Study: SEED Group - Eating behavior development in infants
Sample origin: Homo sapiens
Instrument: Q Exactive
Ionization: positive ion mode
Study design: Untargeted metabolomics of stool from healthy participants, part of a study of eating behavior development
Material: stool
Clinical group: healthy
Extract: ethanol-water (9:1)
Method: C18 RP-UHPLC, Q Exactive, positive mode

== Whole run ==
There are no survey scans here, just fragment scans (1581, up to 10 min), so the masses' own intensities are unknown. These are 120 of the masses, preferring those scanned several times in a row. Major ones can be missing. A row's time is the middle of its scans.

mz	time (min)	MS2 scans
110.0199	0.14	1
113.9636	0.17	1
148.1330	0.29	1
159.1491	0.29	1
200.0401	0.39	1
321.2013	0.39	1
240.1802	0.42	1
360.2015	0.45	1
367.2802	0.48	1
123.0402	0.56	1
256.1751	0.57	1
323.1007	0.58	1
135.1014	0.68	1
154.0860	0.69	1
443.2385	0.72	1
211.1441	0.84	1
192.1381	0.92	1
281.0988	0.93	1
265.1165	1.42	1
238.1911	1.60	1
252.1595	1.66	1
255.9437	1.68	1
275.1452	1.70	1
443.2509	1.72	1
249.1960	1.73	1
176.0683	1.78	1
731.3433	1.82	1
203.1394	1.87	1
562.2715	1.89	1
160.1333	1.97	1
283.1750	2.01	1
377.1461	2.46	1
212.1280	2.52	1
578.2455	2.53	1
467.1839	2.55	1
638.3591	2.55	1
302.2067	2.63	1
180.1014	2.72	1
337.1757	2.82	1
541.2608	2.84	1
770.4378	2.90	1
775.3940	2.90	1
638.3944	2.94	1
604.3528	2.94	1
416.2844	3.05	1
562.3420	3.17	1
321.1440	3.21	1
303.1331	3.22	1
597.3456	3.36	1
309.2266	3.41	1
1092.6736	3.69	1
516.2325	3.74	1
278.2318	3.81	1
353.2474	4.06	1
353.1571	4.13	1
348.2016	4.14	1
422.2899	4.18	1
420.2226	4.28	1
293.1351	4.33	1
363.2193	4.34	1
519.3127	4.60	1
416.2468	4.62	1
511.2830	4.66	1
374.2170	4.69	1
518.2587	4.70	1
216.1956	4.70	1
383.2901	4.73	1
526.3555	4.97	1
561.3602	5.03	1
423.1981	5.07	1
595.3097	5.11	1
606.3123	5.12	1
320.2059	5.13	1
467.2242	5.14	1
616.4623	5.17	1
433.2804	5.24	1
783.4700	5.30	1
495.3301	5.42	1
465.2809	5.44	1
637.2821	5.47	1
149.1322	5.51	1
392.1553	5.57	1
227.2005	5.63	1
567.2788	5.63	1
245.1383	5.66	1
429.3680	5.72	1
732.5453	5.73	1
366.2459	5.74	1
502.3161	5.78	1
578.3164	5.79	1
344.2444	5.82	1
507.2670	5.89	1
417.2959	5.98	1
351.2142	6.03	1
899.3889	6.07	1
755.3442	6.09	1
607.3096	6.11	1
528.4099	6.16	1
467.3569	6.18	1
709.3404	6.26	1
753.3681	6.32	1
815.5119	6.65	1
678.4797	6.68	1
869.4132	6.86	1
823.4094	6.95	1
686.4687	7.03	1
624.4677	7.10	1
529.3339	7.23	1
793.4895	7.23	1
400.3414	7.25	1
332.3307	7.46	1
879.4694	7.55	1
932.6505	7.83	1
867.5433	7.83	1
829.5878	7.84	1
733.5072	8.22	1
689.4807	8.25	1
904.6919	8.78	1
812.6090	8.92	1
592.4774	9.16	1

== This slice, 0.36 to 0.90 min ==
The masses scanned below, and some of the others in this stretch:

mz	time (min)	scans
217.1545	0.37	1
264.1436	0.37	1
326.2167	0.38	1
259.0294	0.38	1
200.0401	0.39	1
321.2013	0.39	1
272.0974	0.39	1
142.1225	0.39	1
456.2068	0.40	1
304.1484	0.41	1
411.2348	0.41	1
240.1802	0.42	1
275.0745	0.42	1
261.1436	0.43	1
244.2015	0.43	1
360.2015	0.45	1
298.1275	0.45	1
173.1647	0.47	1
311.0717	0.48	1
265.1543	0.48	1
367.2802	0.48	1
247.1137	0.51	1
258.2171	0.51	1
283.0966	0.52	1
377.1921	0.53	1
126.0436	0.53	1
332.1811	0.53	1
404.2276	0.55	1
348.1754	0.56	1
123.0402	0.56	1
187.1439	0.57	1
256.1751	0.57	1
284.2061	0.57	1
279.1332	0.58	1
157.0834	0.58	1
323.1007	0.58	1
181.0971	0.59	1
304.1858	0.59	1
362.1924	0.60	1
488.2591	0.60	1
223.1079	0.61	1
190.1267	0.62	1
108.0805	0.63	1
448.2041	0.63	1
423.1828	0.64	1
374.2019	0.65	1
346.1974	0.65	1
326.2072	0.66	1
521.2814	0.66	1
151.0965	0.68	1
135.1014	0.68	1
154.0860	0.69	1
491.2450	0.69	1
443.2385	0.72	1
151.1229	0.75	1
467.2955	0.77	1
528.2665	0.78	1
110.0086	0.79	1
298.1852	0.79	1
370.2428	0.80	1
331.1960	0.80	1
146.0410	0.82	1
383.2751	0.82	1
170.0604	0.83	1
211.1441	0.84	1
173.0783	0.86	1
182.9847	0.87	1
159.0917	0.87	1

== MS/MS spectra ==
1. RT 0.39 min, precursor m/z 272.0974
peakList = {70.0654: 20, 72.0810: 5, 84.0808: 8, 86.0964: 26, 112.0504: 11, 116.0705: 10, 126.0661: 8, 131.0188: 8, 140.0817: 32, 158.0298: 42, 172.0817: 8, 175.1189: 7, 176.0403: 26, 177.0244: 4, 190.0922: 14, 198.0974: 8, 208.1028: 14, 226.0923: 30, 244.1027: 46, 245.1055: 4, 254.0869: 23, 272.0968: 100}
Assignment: Neutral losses: H2O to 254.0869, CO to 244.1027, CH2O2 to 226.0923, C2H2O3 to 198.0974. Small ions: 140.0817 C6H10N3O+, 126.0661 C5H8N3O+, 112.0504 C4H6N3O+, 72.0810 C4H10N+, 70.0654 C4H8N+.

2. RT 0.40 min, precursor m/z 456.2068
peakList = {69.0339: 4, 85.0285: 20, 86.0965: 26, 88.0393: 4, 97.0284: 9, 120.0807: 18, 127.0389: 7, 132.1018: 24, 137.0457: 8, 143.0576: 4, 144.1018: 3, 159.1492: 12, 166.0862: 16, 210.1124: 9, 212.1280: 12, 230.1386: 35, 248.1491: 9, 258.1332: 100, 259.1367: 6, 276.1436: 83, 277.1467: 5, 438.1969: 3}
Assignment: The ion is C18H34NO12+.
Peaks:
85.0285 = C4H5O2+
86.0965 = C5H12N+
97.0284 = C5H5O2+
120.0807 = C8H10N+
127.0389 = C6H7O3+
132.1018 = C6H14NO2+
166.0862 = C9H12NO2+
210.1124 = C11H16NO3+
212.1280 = C11H18NO3+
230.1386 = C11H20NO4+
248.1491 = C11H22NO5+
258.1332 = C12H20NO5+ (C6H14O7 lost)
276.1436 = C12H22NO6+ (C6H12O6 lost)

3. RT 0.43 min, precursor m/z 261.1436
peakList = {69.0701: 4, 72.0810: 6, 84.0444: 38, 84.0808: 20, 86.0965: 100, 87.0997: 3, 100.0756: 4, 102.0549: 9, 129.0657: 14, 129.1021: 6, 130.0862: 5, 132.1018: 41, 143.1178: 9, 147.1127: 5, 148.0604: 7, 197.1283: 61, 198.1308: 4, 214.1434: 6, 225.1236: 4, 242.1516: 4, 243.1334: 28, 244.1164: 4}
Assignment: Likely formula C11H20N2O5 ([M+H]+, ion C11H21N2O5+). Class: Carboxylic acids and derivatives.
Peaks:
69.0701 = C5H9+ (C6H12N2O5 lost)
72.0810 = C4H10N+ (C7H11NO5 lost)
84.0444 = C4H6NO+ (C7H15NO4 lost)
84.0808 = C5H10N+ (C6H11NO5 lost)
86.0965 = C5H12N+ (C6H9NO5 lost)
102.0549 = C4H8NO2+ (C7H13NO3 lost)
129.0657 = C5H9N2O2+ (C6H12O3 lost)
129.1021 = C6H13N2O+ (C5H8O4 lost)
130.0862 = C6H12NO2+ (C5H9NO3 lost)
132.1018 = C6H14NO2+ (C5H7NO3 lost)
143.1178 = C7H15N2O+ (C4H6O4 lost)
147.1127 = C6H15N2O2+ (C5H6O3 lost)
148.0604 = C5H10NO4+ (C6H11NO lost)
197.1283 = C10H17N2O2+ (CH2O2 + H2O lost)
243.1334 = C11H19N2O4+ (H2O lost)
Chance of each structure for C11H20N2O5 [M+H]+:
Glu-Leu, CC(C)CC(NC(=O)C(N)CCC(=O)O)C(=O)O: 0.19
glutamylisoleucine, CCC(C)C(NC(=O)C(N)CCC(=O)O)C(=O)O: 0.10
none of these: 0.71

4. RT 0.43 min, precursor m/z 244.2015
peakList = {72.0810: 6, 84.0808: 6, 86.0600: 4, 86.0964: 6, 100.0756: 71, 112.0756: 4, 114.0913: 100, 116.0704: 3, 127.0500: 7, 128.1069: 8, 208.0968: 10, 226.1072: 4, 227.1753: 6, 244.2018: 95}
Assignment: The ion is C12H26N3O2+. Class: Carboxylic acids and derivatives.
Peaks:
72.0810 = C4H10N+ (C8H16N2O2 lost)
84.0808 = C5H10N+ (C7H16N2O2 lost)
86.0600 = C4H8NO+ (C8H18N2O lost)
86.0964 = C5H12N+ (C7H14N2O2 lost)
100.0756 = C5H10NO+ (C7H16N2O lost)
112.0756 = C6H10NO+ (C6H16N2O lost)
114.0913 = C6H12NO+ (C6H14N2O lost)
127.0500 = C5H7N2O2+
128.1069 = C7H14NO+ (C5H12N2O lost)
227.1753 = C12H23N2O2+ (NH3 lost)
244.2018 = precursor

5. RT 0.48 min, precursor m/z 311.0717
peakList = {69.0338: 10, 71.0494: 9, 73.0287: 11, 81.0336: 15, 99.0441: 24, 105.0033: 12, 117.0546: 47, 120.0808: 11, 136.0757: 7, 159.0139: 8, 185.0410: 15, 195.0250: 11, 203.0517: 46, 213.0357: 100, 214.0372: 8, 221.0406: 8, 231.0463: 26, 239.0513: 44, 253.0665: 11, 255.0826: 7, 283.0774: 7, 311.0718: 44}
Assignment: Best formula C9H14N2O10 as [M+H]+; not identified further.
Peaks:
69.0338 = C4H5O+
71.0494 = C4H7O+
73.0287 = C3H5O2+
81.0336 = C5H5O+
99.0441 = C5H7O2+
117.0546 = C5H9O3+ (C4H6N2O7 lost)
136.0757 = C8H10NO+ (CH5NO9 lost)
185.0410 = C3H9N2O7+ (C6H6O3 lost)
195.0250 = C4H7N2O7+ (C5H8O3 lost)
203.0517 = C3H11N2O8+ (C6H4O2 lost)
213.0357 = C4H9N2O8+ (C5H6O2 lost)
221.0406 = C6H9N2O7+ (C3H6O3 lost)
231.0463 = C4H11N2O9+ (C5H4O lost)
239.0513 = C6H11N2O8+ (C3H4O2 lost)
253.0665 = C7H13N2O8+ (C2H2O2 lost)
255.0826 = C7H15N2O8+ (C2O2 lost)
283.0774 = C8H15N2O9+ (CO lost)
311.0718 = precursor

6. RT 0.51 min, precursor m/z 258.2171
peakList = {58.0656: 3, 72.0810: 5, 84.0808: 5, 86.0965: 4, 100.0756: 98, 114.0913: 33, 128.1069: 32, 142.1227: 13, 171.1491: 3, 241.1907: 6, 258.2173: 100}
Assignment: Likely formula C13H27N3O2 ([M+H]+, ion C13H28N3O2+).
Peaks:
72.0810 = C4H10N+ (C9H18N2O2 lost)
84.0808 = C5H10N+ (C8H18N2O2 lost)
86.0965 = C5H12N+ (C8H16N2O2 lost)
100.0756 = C5H10NO+ (C8H18N2O lost)
114.0913 = C6H12NO+ (C7H16N2O lost)
128.1069 = C7H14NO+ (C6H14N2O lost)
142.1227 = C8H16NO+ (C5H12N2O lost)
241.1907 = C13H25N2O2+ (NH3 lost)
258.2173 = precursor
Chance of each structure for C13H27N3O2 [M+H]+:
CCCC(=O)NCCCCNCCCNC(C)=O (in silico): 0.12
CCCC(=O)NCCCNCCCCNC(C)=O (in silico): 0.07
none of these: 0.81

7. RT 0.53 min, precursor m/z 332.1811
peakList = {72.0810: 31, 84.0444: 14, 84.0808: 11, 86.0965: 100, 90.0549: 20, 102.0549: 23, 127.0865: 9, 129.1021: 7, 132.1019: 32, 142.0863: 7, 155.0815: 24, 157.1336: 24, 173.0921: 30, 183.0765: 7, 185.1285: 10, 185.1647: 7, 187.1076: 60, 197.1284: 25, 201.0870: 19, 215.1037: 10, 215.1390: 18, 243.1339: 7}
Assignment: Likely formula C14H25N3O6 ([M+H]+, ion C14H26N3O6+).
Peaks:
72.0810 = C4H10N+
84.0444 = C4H6NO+
84.0808 = C5H10N+
86.0965 = C5H12N+
90.0549 = C3H8NO2+
102.0549 = C4H8NO2+
127.0865 = C6H11N2O+
129.1021 = C6H13N2O+
132.1019 = C6H14NO2+
142.0863 = C7H12NO2+ (C7H14N2O4 lost)
155.0815 = C7H11N2O2+ (C7H15NO4 lost)
157.1336 = C8H17N2O+ (C6H9NO5 lost)
173.0921 = C7H13N2O3+ (C7H13NO3 lost)
183.0765 = C8H11N2O3+ (C6H15NO3 lost)
185.1285 = C9H17N2O2+ (C5H9NO4 lost)
185.1647 = C10H21N2O+ (C4H5NO5 lost)
187.1076 = C8H15N2O3+ (C6H11NO3 lost)
197.1284 = C10H17N2O2+ (C4H9NO4 lost)
201.0870 = C8H13N2O4+ (C6H13NO2 lost)
215.1390 = C10H19N2O3+ (C4H7NO3 lost)
243.1339 = C11H19N2O4+ (C3H7NO2 lost)
Chance of each structure for C14H25N3O6 [M+H]+:
Asp-Val-Val, CC(C)C(NC(=O)C(NC(=O)C(N)CC(=O)O)C(C)C)C(=O)O: 0.14
none of these: 0.86

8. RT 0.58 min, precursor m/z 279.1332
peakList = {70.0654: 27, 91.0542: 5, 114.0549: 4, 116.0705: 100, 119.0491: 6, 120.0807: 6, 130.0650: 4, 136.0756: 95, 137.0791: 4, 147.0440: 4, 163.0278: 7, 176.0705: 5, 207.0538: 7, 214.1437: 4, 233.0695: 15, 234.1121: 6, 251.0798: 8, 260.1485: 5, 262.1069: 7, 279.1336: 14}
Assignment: The ion is C14H19N2O4+. Class: Carboxylic acids and derivatives. May be an in-source fragment.
Peaks:
70.0654 = C4H8N+
91.0542 = C7H7+ (C7H12N2O4 lost)
114.0549 = C5H8NO2+ (C9H11NO2 lost)
116.0705 = C5H10NO2+ (C9H9NO2 lost)
119.0491 = C8H7O+ (C6H12N2O3 lost)
120.0807 = C8H10N+ (C6H9NO4 lost)
130.0650 = C9H8N+ (C5H11NO4 lost)
136.0756 = C8H10NO+ (C6H9NO3 lost)
176.0705 = C10H10NO2+ (C4H9NO2 lost)
234.1121 = C13H16NO3+ (CH3NO lost)
262.1069 = C14H16NO4+ (NH3 lost)
279.1336 = precursor

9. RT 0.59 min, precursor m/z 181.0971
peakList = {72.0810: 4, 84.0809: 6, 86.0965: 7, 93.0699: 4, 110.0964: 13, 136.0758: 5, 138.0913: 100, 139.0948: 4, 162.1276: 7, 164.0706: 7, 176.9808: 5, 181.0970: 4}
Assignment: The ion is C9H13N2O2+.
Peaks:
72.0810 = C4H10N+ (C5H3NO2 lost)
84.0809 = C5H10N+ (C4H3NO2 lost)
93.0699 = C7H9+ (C2H4N2O2 lost)
110.0964 = C7H12N+ (C2HNO2 lost)
136.0758 = C8H10NO+ (CH3NO lost)
138.0913 = C8H12NO+ (HNCO lost)
164.0706 = C9H10NO2+ (NH3 lost)
181.0970 = precursor

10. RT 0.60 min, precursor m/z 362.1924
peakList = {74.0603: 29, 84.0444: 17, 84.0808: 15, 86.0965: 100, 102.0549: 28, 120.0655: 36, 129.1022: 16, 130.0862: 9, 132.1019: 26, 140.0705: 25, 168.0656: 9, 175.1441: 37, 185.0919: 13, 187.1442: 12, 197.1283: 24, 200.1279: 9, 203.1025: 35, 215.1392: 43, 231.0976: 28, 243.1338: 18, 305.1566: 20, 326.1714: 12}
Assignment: Likely formula C15H27N3O7 ([M+H]+, ion C15H28N3O7+).
Peaks:
74.0603 = C3H8NO+
84.0444 = C4H6NO+
84.0808 = C5H10N+
86.0965 = C5H12N+
102.0549 = C4H8NO2+
120.0655 = C4H10NO3+
129.1022 = C6H13N2O+
130.0862 = C6H12NO2+
132.1019 = C6H14NO2+
140.0705 = C7H10NO2+
168.0656 = C8H10NO3+ (C7H18N2O4 lost)
175.1441 = C8H19N2O2+ (C7H9NO5 lost)
185.0919 = C8H13N2O3+ (C7H15NO4 lost)
187.1442 = C9H19N2O2+ (C6H9NO5 lost)
197.1283 = C10H17N2O2+ (C5H11NO5 lost)
200.1279 = C10H18NO3+ (C5H10N2O4 lost)
203.1025 = C8H15N2O4+ (C7H13NO3 lost)
215.1392 = C10H19N2O3+ (C5H9NO4 lost)
231.0976 = C9H15N2O5+ (C6H13NO2 lost)
243.1338 = C11H19N2O4+ (C4H9NO3 lost)
326.1714 = C15H24N3O5+ (2 H2O lost)
Chance of each structure for C15H27N3O7 [M+H]+:
Leu-Glu-Thr, CC(C)CC(N)C(=O)NC(CCC(=O)O)C(=O)NC(C(=O)O)C(C)O: 0.09
Ile-Glu-Thr, CCC(C)C(N)C(=O)NC(CCC(=O)O)C(=O)NC(C(=O)O)C(C)O: 0.05
Leu-Thr-Glu, CC(C)CC(N)C(=O)NC(C(=O)NC(CCC(=O)O)C(=O)O)C(C)O: 0.04
none of these: 0.82

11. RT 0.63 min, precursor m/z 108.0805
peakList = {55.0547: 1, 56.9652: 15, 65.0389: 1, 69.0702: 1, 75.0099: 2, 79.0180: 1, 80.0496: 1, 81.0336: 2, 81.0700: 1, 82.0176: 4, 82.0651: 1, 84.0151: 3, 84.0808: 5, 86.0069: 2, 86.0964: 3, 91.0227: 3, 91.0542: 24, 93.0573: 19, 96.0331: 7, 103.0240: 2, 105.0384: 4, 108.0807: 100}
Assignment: Likely formula C7H9N ([M+H]+, ion C7H10N+). Class: Benzene and substituted derivatives.
Peaks:
55.0547 = C4H7+ (C3H3N lost)
65.0389 = C5H5+ (C2H5N lost)
69.0702 = C5H9+ (C2HN lost)
80.0496 = C5H6N+ (C2H4 lost)
81.0700 = C6H9+ (HCN lost)
82.0651 = C5H8N+ (C2H2 lost)
91.0542 = C7H7+ (NH3 lost)
93.0573 = C6H7N+•
108.0807 = precursor
Chance of each structure for C7H9N [M+H]+:
4-Methylaniline, Cc1ccc(N)cc1: 0.19
o-Toluidine, Cc1ccccc1N: 0.15
none of these: 0.66

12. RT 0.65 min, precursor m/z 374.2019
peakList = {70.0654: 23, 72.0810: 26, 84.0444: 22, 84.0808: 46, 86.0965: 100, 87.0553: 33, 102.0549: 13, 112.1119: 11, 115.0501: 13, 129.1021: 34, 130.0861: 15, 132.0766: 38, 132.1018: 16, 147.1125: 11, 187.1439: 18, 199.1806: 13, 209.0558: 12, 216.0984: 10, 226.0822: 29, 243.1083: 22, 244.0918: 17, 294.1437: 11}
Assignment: Likely formula C15H27N5O6 ([M+H]+, ion C15H28N5O6+). Class: Polypeptides.
Peaks:
70.0654 = C4H8N+
72.0810 = C4H10N+
84.0444 = C4H6NO+
84.0808 = C5H10N+
86.0965 = C5H12N+
87.0553 = C3H7N2O+
102.0549 = C4H8NO2+
112.1119 = C7H14N+
115.0501 = C4H7N2O2+
129.1021 = C6H13N2O+
130.0861 = C6H12NO2+
132.0766 = C4H10N3O2+
132.1018 = C6H14NO2+
147.1125 = C6H15N2O2+
187.1439 = C9H19N2O2+ (C6H9N3O4 lost)
199.1806 = C11H23N2O+ (C4H5N3O5 lost)
216.0984 = C8H14N3O4+ (C7H14N2O2 lost)
226.0822 = C9H12N3O4+ (C6H16N2O2 lost)
243.1083 = C9H15N4O4+ (C6H13NO2 lost)
244.0918 = C9H14N3O5+ (C6H14N2O lost)
294.1437 = C14H20N3O4+
Chance of each structure for C15H27N5O6 [M+H]+:
Asn-Gln-Ile, CCC(C)C(NC(=O)C(CCC(N)=O)NC(=O)C(N)CC(N)=O)C(=O)O: 0.05
Asn-Gln-Leu, CC(C)CC(NC(=O)C(CCC(N)=O)NC(=O)C(N)CC(N)=O)C(=O)O: 0.05
none of these: 0.90

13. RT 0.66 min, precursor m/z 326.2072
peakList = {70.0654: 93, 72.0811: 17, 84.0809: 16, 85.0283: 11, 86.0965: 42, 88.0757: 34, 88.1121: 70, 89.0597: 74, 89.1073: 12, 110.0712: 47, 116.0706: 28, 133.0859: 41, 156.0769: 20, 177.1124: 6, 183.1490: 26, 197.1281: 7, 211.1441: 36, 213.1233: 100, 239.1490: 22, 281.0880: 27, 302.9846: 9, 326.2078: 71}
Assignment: Likely formula C16H27N3O4 ([M+H]+, ion C16H28N3O4+). Class: Polypeptides.
Peaks:
70.0654 = C4H8N+
72.0811 = C4H10N+
84.0809 = C5H10N+
85.0283 = C4H5O2+
86.0965 = C5H12N+
88.0757 = C4H10NO+
88.1121 = C5H14N+
89.1073 = C4H13N2+
110.0712 = C5H8N3+
116.0706 = C5H10NO2+
156.0769 = C6H10N3O2+ (C10H18O2 lost)
183.1490 = C10H19N2O+ (C6H9NO3 lost)
197.1281 = C10H17N2O2+ (C6H11NO2 lost)
211.1441 = C11H19N2O2+ (C5H9NO2 lost)
213.1233 = C10H17N2O3+ (C6H11NO lost)
326.2078 = precursor
Chance of each structure for C16H27N3O4 [M+H]+:
Ile-Pro-Pro, CCC(C)C(N)C(=O)N1CCCC1C(=O)N1CCCC1C(=O)O: 0.22
Leu-Pro-Pro, CC(C)CC(N)C(=O)N1CCCC1C(=O)N1CCCC1C(=O)O: 0.14
none of these: 0.64

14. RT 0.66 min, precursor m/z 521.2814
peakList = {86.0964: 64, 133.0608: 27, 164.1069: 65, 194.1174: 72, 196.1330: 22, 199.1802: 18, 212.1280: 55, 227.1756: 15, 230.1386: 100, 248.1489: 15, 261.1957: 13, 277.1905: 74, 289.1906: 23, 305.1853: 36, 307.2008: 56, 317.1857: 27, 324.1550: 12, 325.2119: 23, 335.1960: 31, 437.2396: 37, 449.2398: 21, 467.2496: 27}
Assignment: Likely formula C22H40N4O10 ([M+H]+, ion C22H41N4O10+). Class: Carboxylic acids and derivatives.
Peaks:
86.0964 = C5H12N+
133.0608 = C4H9N2O3+
164.1069 = C10H14NO+
194.1174 = C11H16NO2+
196.1330 = C11H18NO2+
199.1802 = C11H23N2O+
212.1280 = C11H18NO3+
227.1756 = C12H23N2O2+
230.1386 = C11H20NO4+
248.1489 = C11H22NO5+
261.1957 = C16H25N2O+
277.1905 = C16H25N2O2+
307.2008 = C17H27N2O3+
325.2119 = C17H29N2O4+ (C5H12N2O6 lost)
467.2496 = C22H35N4O7+ (3 H2O lost)

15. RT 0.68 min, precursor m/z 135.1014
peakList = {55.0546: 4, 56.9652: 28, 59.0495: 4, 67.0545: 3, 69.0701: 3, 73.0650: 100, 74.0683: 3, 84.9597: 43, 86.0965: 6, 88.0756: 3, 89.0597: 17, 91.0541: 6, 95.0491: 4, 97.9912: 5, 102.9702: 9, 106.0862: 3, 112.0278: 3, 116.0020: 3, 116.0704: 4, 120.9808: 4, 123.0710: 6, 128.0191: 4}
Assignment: Likely formula C6H14O3 ([M+H]+, ion C6H15O3+).
Peaks:
73.0650 = C4H9O+ (C2H6O2 lost)
89.0597 = C4H9O2+ (C2H6O lost)
Chance of each structure for C6H14O3 [M+H]+:
2-(2-Ethoxyethoxy)ethanol, CCOCCOCCO: 0.15
none of these: 0.85

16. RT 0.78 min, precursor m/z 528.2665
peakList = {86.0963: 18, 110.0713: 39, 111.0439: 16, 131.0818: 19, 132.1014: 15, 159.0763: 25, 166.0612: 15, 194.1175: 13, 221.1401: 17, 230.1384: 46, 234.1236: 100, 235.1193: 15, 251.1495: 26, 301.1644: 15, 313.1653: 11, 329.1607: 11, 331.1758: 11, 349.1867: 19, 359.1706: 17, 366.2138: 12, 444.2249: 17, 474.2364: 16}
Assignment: Likely formula C23H37N5O9 ([M+H]+, ion C23H38N5O9+).
Peaks:
86.0963 = C5H12N+
110.0713 = C5H8N3+
111.0439 = C6H7O2+
131.0818 = C5H11N2O2+
132.1014 = C6H14NO2+
159.0763 = C6H11N2O3+
166.0612 = C7H8N3O2+
194.1175 = C11H16NO2+
221.1401 = C11H17N4O+
230.1384 = C11H20NO4+
234.1236 = C12H16N3O2+
235.1193 = C11H15N4O2+
313.1653 = C16H25O6+
329.1607 = C16H25O7+ (C7H13N5O2 lost)
359.1706 = C17H27O8+ (C6H11N5O lost)
366.2138 = C17H28N5O4+ (C6H10O5 lost)
444.2249 = C22H30N5O5+
474.2364 = C23H32N5O6+ (3 H2O lost)
Chance of each structure for C23H37N5O9 [M+H]+:
CC(C)CC(NCC(=O)C(O)C(O)C(O)CO)C(=O)NC(Cc1cnc[nH]1)C(=O)N1CCCC1C(=O)O (in silico): 0.17
CCC(C)C(NCC(=O)C(O)C(O)C(O)CO)C(=O)NC(Cc1cnc[nH]1)C(=O)N1CCCC1C(=O)O (in silico): 0.03
none of these: 0.80

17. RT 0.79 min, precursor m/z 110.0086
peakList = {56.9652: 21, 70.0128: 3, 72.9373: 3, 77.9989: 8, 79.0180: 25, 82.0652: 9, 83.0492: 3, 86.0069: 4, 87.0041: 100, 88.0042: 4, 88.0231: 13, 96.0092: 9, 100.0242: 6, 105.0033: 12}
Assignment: Probably not a sample metabolite as such: magnesium adduct ion, MgC3H4NO2+.

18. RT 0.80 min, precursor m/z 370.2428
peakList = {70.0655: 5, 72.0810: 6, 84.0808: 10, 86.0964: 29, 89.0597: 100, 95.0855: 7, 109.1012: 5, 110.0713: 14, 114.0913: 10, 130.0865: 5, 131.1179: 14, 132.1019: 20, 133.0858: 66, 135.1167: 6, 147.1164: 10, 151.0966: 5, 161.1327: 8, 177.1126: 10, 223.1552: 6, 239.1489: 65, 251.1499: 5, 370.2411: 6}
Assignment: Tentative composition C17H32N5O4+. Another ion of the same compound would help confirm this.
Peaks:
70.0655 = C4H8N+
72.0810 = C4H10N+
84.0808 = C5H10N+
86.0964 = C5H12N+
95.0855 = C7H11+
109.1012 = C8H13+
110.0713 = C5H8N3+
114.0913 = C6H12NO+
130.0865 = C6H12NO2+
131.1179 = C6H15N2O+
132.1019 = C6H14NO2+
135.1167 = C10H15+
147.1164 = C11H15+
151.0966 = C6H15O4+
161.1327 = C12H17+
223.1552 = C11H19N4O+ (C6H13NO3 lost)
251.1499 = C12H19N4O2+ (C5H13NO2 lost)
370.2411 = precursor

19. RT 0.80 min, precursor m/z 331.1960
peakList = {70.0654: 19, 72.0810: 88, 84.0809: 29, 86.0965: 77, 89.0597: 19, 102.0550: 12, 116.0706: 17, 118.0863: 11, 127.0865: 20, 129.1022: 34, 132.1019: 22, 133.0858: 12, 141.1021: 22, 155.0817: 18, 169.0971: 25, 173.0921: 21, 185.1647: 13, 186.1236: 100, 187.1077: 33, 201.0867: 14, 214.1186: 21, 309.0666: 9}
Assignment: Likely formula C14H26N4O5 ([M+H]+, ion C14H27N4O5+).
Peaks:
70.0654 = C4H8N+
72.0810 = C4H10N+
84.0809 = C5H10N+
86.0965 = C5H12N+
89.0597 = C4H9O2+
102.0550 = C4H8NO2+
116.0706 = C5H10NO2+
118.0863 = C5H12NO2+
127.0865 = C6H11N2O+
129.1022 = C6H13N2O+
132.1019 = C6H14NO2+ (C8H13N3O3 lost)
141.1021 = C7H13N2O+ (C7H14N2O4 lost)
155.0817 = C7H11N2O2+ (C7H16N2O3 lost)
169.0971 = C8H13N2O2+ (C6H14N2O3 lost)
173.0921 = C7H13N2O3+ (C7H14N2O2 lost)
185.1647 = C10H21N2O+ (C4H6N2O4 lost)
186.1236 = C8H16N3O2+ (C6H11NO3 lost)
187.1077 = C8H15N2O3+ (C6H12N2O2 lost)
201.0867 = C8H13N2O4+ (C6H14N2O lost)
214.1186 = C9H16N3O3+ (C5H11NO2 lost)
Chance of each structure for C14H26N4O5 [M+H]+:
Gln-Ala-Ile, CCC(C)C(NC(=O)C(C)NC(=O)C(N)CCC(N)=O)C(=O)O: 0.06
Gln-Ala-Leu, CC(C)CC(NC(=O)C(C)NC(=O)C(N)CCC(N)=O)C(=O)O: 0.05
none of these: 0.89

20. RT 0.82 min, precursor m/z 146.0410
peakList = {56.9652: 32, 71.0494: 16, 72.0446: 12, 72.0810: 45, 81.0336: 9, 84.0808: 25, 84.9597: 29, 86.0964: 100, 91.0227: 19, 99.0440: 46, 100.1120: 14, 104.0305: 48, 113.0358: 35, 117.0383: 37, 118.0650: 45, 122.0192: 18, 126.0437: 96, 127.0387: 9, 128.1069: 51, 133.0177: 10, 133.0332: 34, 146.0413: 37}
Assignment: Neutral losses: C2H2O to 104.0305. Small ions: 99.0440 C5H7O2+, 71.0494 C4H7O+.

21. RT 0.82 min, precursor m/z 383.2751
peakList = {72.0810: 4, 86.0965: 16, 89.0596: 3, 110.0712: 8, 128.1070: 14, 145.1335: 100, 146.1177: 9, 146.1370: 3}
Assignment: Ranked ion formulas (unconfirmed): C17H39N2O7+, score 0.69. Under C17H39N2O7+: fragments: 146.1177 C7H16NO2+, 145.1335 C7H17N2O+, 128.1070 C7H14NO+, 86.0965 C5H12N+, 72.0810 C4H10N+.

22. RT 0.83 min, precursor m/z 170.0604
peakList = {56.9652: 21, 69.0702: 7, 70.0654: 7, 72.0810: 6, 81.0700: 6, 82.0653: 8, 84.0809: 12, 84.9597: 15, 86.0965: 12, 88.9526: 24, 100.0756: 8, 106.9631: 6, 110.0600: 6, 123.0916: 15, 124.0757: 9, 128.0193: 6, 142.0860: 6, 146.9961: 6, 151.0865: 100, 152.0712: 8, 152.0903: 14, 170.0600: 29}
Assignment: Tentative composition C11H8NO+. A better scan would help confirm this. Much of the strong signal is not assigned to this ion.

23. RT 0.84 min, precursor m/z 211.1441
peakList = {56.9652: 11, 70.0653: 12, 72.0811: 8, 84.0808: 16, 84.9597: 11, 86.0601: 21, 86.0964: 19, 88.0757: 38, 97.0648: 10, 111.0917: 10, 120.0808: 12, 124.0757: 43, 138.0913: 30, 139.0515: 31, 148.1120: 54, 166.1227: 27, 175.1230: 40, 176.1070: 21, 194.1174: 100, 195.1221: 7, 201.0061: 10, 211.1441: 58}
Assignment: The ion is C11H19N2O2+. A better scan would help confirm this.
Peaks:
70.0653 = C4H8N+ (C7H11NO2 lost)
72.0811 = C4H10N+ (C7H9NO2 lost)
84.0808 = C5H10N+ (C6H9NO2 lost)
86.0601 = C4H8NO+ (C7H11NO lost)
86.0964 = C5H12N+ (C6H7NO2 lost)
88.0757 = C4H10NO+ (C7H9NO lost)
97.0648 = C6H9O+ (C5H10N2O lost)
111.0917 = C6H11N2+ (C5H8O2 lost)
120.0808 = C8H10N+ (C3H9NO2 lost)
124.0757 = C7H10NO+ (C4H9NO lost)
138.0913 = C8H12NO+ (C3H7NO lost)
148.1120 = C10H14N+ (CH5NO2 lost)
166.1227 = C10H16NO+ (CH3NO lost)
175.1230 = C11H15N2+ (2 H2O lost)
176.1070 = C11H14NO+ (H2O + NH3 lost)
194.1174 = C11H16NO2+ (NH3 lost)
211.1441 = precursor

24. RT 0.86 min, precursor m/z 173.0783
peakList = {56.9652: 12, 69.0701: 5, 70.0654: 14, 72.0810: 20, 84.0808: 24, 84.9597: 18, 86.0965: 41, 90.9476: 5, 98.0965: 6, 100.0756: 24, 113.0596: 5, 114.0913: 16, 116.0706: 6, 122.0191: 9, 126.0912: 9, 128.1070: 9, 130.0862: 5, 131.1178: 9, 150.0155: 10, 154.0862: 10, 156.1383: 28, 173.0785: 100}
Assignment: Small ions: 116.0706 C5H10NO2+, 100.0756 C5H10NO+, 70.0654 C4H8N+.

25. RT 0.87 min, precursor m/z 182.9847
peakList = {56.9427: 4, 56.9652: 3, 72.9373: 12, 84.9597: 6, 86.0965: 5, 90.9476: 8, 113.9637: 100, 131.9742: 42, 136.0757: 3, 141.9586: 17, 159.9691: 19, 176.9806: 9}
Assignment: Reads as inorganic or metal-containing ion.

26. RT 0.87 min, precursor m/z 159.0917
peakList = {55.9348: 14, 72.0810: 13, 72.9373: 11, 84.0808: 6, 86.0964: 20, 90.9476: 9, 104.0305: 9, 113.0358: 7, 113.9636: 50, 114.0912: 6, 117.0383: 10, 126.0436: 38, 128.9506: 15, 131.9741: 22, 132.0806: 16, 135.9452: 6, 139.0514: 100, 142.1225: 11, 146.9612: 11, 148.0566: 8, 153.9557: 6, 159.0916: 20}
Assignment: Tentative composition C10H11N2+. A better scan would help confirm this. Much of the strong signal is not assigned to this ion.

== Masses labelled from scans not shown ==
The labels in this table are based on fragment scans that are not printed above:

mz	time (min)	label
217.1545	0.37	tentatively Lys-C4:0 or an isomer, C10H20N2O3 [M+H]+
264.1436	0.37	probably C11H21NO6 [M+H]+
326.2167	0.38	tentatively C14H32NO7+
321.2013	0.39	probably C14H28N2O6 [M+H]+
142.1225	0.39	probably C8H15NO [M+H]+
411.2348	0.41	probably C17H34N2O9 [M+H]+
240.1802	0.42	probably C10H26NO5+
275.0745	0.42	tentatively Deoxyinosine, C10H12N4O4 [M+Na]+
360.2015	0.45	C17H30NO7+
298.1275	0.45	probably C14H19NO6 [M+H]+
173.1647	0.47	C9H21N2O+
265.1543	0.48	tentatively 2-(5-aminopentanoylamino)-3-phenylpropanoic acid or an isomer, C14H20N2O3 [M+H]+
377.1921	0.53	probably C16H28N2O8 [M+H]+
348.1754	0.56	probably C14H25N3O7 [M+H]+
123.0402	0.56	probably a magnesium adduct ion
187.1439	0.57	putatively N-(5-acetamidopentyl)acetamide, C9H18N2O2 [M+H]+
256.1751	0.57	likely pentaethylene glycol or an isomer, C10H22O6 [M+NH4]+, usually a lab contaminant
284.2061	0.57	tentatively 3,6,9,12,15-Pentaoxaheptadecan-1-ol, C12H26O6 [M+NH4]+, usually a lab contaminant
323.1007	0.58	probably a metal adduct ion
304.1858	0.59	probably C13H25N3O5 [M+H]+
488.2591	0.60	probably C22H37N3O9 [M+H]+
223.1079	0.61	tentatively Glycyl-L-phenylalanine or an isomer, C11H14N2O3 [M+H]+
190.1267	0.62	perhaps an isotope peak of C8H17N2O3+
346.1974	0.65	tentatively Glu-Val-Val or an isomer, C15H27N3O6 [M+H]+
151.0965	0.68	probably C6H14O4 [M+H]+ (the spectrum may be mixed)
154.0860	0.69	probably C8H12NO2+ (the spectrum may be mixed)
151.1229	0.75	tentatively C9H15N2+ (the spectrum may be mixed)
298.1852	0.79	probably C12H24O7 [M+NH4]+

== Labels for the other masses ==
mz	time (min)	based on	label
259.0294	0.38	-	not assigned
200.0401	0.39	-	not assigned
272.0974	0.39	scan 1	not assigned
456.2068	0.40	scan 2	C18H34NO12+
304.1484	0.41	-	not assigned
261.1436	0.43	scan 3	probably C11H20N2O5 [M+H]+
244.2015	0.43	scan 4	C12H26N3O2+
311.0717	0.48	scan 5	probably C9H14N2O10 [M+H]+
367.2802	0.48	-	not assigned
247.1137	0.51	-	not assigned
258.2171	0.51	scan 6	probably C13H27N3O2 [M+H]+
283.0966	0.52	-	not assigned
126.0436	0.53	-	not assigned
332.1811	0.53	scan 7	probably C14H25N3O6 [M+H]+
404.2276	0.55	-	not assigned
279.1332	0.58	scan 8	C14H19N2O4+
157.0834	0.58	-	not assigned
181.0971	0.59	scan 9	C9H13N2O2+
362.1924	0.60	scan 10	probably C15H27N3O7 [M+H]+
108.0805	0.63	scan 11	probably C7H9N [M+H]+
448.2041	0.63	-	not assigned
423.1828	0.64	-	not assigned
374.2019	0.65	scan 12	probably C15H27N5O6 [M+H]+
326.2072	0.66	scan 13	probably C16H27N3O4 [M+H]+
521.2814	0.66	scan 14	probably C22H40N4O10 [M+H]+
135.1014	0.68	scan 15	probably C6H14O3 [M+H]+
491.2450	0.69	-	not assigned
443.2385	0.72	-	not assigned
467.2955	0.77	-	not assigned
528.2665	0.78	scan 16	probably C23H37N5O9 [M+H]+
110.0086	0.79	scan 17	probably a magnesium adduct ion
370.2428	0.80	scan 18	tentatively C17H32N5O4+
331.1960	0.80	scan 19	probably C14H26N4O5 [M+H]+
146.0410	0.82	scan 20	not assigned
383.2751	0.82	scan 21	not assigned
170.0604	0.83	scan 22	tentatively C11H8NO+ (the spectrum may be mixed)
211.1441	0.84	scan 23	probably C11H19N2O2+
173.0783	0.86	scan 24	not assigned
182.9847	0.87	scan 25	probably an inorganic or metal-containing ion
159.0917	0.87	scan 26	tentatively C10H11N2+ (the spectrum may be mixed)